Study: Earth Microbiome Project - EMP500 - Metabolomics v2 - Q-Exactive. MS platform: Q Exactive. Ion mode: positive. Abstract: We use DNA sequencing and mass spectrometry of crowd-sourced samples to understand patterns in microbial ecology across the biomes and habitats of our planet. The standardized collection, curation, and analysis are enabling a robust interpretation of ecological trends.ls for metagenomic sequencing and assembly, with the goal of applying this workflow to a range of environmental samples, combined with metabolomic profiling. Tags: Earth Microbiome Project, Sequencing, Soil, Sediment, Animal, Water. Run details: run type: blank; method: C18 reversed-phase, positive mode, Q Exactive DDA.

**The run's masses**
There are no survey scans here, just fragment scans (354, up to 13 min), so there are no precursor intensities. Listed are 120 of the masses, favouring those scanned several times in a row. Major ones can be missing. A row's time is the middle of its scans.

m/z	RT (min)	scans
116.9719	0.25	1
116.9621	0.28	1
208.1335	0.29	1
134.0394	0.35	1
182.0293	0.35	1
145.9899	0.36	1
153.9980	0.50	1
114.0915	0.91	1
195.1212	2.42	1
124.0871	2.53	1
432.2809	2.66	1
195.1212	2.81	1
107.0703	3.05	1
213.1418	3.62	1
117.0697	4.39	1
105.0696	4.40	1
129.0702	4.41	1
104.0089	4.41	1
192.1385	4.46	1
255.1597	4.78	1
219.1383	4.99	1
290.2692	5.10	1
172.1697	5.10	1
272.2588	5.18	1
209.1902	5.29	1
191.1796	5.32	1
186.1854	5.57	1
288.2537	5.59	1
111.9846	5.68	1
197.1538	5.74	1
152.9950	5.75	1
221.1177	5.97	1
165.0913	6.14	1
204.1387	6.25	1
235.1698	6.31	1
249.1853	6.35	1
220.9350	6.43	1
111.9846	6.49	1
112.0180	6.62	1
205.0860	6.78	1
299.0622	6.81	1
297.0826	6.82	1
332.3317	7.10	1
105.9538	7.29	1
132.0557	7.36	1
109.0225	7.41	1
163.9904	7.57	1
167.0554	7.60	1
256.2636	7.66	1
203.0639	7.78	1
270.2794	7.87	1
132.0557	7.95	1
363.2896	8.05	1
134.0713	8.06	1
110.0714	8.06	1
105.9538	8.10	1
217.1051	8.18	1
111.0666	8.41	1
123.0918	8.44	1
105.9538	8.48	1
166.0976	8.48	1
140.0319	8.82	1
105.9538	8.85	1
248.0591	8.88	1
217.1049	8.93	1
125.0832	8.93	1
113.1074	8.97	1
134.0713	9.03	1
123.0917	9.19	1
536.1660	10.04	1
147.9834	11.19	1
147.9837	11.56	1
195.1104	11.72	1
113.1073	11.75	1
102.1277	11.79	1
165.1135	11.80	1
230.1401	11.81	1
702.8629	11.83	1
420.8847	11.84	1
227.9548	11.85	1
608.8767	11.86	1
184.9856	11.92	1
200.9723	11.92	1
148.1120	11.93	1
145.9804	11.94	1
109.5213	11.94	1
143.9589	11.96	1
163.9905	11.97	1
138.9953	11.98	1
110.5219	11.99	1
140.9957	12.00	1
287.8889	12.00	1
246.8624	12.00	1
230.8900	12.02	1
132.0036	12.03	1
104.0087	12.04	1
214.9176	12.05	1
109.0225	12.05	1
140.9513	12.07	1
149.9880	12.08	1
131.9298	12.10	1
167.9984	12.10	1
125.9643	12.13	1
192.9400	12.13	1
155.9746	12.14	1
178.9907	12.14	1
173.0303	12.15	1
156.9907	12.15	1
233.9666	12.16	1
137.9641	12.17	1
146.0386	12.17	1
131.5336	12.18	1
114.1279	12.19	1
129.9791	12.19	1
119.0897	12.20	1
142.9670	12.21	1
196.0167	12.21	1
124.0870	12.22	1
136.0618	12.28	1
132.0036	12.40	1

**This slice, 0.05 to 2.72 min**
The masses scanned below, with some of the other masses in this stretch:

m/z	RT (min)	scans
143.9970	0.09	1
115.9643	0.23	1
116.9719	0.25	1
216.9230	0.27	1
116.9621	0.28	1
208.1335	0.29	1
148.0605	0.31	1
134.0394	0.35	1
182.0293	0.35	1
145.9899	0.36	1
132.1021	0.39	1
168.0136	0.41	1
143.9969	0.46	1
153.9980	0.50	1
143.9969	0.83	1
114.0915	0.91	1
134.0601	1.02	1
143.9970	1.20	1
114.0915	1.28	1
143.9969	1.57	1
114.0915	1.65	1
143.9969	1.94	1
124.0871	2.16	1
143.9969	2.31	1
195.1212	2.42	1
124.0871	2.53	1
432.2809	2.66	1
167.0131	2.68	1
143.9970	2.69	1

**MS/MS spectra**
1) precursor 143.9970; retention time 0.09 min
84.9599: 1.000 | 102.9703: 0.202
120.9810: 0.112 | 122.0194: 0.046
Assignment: Likely inorganic or metal-containing ion. (p = 0.80)

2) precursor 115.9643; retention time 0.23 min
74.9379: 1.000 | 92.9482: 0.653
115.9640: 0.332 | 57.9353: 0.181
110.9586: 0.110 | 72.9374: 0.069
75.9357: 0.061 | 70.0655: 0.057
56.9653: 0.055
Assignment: Likely inorganic or metal-containing ion. (p = 0.80)

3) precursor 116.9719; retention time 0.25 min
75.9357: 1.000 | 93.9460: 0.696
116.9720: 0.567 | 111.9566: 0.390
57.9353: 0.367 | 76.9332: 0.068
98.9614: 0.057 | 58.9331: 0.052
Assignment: Likely inorganic or metal-containing ion. (p = 0.80)

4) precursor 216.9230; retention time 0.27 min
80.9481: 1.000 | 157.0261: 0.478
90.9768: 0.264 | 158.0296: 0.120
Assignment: Probably not a sample metabolite as such: salt cluster ion, C2H2O4ClNa4+. (p = 0.97)

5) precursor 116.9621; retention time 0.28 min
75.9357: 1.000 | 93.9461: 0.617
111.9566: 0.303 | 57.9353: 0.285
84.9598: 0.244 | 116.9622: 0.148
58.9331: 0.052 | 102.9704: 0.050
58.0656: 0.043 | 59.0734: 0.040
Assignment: Likely inorganic or metal-containing ion. (p = 0.80)

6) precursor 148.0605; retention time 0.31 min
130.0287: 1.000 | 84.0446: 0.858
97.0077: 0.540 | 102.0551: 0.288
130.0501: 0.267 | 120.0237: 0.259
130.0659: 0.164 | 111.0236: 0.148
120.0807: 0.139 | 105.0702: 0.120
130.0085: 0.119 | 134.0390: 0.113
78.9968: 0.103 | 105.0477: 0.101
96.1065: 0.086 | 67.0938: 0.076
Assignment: Ion formula C5H10NO4+; adduct and structure open. This scan alone may not settle the call.

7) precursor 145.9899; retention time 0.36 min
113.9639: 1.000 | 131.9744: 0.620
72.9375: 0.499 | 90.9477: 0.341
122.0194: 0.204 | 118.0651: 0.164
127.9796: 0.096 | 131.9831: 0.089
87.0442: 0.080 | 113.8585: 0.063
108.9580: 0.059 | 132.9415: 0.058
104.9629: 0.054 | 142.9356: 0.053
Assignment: Likely inorganic or metal-containing ion. (p = 0.80)

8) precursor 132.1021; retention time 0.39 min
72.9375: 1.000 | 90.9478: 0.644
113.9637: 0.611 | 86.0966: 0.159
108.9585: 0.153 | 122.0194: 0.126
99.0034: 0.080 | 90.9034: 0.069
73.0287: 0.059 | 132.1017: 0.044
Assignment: Ion formula C6H14NO2+; adduct and structure open. Much of the strong signal is not assigned to this ion.

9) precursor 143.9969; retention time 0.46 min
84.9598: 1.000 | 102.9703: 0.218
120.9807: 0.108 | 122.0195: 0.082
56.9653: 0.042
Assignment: Likely inorganic or metal-containing ion. (p = 0.80)

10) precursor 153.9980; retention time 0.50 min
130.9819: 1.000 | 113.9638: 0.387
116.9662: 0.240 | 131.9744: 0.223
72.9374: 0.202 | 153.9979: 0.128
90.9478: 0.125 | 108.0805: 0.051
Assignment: Likely inorganic or metal-containing ion. (p = 0.80)

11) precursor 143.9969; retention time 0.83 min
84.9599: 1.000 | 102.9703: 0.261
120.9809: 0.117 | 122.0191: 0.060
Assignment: Likely inorganic or metal-containing ion. (p = 0.80)

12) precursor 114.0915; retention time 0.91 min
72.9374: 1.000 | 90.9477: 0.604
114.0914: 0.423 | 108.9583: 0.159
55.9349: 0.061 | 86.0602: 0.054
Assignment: Best ion formula, uncertain: C6H12NO+. Much of the strong signal is not assigned to this ion.

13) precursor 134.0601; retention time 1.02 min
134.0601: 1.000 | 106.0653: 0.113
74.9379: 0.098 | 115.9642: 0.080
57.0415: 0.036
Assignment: Ion C8H8NO+, likely [M+H]+ of C8H7NO; structure open.

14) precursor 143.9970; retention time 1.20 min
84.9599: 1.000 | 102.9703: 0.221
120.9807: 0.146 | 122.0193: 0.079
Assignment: Likely inorganic or metal-containing ion. (p = 0.80)

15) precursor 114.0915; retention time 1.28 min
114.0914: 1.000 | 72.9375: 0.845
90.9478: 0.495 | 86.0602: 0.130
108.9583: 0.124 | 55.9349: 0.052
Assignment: Best ion formula, uncertain: C6H12NO+. Much of the strong signal is not assigned to this ion.

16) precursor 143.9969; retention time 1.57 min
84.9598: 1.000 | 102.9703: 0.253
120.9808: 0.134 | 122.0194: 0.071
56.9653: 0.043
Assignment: Likely inorganic or metal-containing ion. (p = 0.80)

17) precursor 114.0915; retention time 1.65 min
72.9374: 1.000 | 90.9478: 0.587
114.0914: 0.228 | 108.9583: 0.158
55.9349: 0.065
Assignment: Best ion formula, uncertain: C6H12NO+. Much of the strong signal is not assigned to this ion.

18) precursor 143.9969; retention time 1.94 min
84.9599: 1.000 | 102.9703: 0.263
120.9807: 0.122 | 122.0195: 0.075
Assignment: Likely inorganic or metal-containing ion. (p = 0.80)

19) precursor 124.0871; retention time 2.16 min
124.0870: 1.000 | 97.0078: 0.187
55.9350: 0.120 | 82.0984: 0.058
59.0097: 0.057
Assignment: Best ion formula, uncertain: C6H10N3+.

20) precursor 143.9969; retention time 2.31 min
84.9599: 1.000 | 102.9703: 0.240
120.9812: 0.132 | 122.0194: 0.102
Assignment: Likely inorganic or metal-containing ion. (p = 0.80)

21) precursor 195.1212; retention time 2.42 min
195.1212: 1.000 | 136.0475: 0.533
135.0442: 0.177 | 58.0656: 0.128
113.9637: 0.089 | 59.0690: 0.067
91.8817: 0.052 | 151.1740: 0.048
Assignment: Mass differences fit C3H9N to 136.0475. Formula: undetermined. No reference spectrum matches.

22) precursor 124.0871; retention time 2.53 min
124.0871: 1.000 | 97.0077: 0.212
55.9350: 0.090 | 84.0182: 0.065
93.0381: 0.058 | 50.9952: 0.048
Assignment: Best ion formula, uncertain: C6H10N3+.

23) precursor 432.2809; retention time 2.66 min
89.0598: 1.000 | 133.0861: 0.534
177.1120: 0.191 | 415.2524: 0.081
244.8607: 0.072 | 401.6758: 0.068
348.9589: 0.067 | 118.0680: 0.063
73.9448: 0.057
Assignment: [M+NH4]+ of C18H38O10, probably Nonaethylene glycol, OCCOCCOCCOCCOCCOCCOCCOCCOCCO. (p = 0.86).
Possible structures for C18H38O10 [M+NH4]+ (probability):
- Nonaethylene glycol, OCCOCCOCCOCCOCCOCCOCCOCCOCCO: 0.86
- not listed: 0.14
Peak assignments:
- 415.2524 = C18H39O10+ (loss of NH3)
- 177.1120 = C8H17O4+ (*CCOCCOCCOCCO)
- 133.0861 = C6H13O3+ (*CCOCCOCCO)
- 89.0598 = C4H9O2+ (*CCOCCO)

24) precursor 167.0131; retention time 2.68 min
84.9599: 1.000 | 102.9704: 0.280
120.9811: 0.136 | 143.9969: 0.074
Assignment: Likely inorganic or metal-containing ion. (p = 0.80)

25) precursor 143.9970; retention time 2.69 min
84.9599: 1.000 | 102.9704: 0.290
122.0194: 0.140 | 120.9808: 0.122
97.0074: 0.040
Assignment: Likely inorganic or metal-containing ion. (p = 0.80)

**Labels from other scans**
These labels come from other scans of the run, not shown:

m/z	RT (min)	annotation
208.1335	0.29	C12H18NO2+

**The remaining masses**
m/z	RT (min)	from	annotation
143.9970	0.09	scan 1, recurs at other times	probably an inorganic or metal-containing ion (perhaps background, or a peak's tail)
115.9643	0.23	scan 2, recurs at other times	probably an inorganic or metal-containing ion (perhaps background, or a peak's tail)
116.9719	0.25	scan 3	probably an inorganic or metal-containing ion
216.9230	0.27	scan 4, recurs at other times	probably a salt cluster ion (perhaps background, or a peak's tail)
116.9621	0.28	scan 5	probably an inorganic or metal-containing ion
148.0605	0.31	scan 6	probably C5H10NO4+
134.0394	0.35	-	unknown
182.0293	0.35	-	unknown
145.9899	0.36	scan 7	probably an inorganic or metal-containing ion
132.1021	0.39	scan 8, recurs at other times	probably C6H14NO2+ (the spectrum may be mixed) (perhaps background, or a peak's tail)
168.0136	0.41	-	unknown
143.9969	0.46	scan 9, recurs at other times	probably an inorganic or metal-containing ion (perhaps background, or a peak's tail)
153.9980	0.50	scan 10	probably an inorganic or metal-containing ion
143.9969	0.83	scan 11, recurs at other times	probably an inorganic or metal-containing ion (perhaps background, or a peak's tail)
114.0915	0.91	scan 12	tentatively C6H12NO+ (the spectrum may be mixed)
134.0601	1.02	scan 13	probably C8H7NO [M+H]+
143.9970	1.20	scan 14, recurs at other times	probably an inorganic or metal-containing ion (perhaps background, or a peak's tail)
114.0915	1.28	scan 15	tentatively C6H12NO+ (the spectrum may be mixed)
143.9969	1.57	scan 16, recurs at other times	probably an inorganic or metal-containing ion (perhaps background, or a peak's tail)
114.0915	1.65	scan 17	tentatively C6H12NO+ (the spectrum may be mixed)
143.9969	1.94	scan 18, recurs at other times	probably an inorganic or metal-containing ion (perhaps background, or a peak's tail)
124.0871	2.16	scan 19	tentatively C6H10N3+
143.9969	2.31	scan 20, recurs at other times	probably an inorganic or metal-containing ion (perhaps background, or a peak's tail)
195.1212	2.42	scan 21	unknown
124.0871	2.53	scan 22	tentatively C6H10N3+
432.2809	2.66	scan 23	likely Nonaethylene glycol, C18H38O10 [M+NH4]+, usually a lab contaminant
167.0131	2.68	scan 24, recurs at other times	probably an inorganic or metal-containing ion (perhaps background, or a peak's tail)
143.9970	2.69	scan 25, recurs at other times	probably an inorganic or metal-containing ion (perhaps background, or a peak's tail)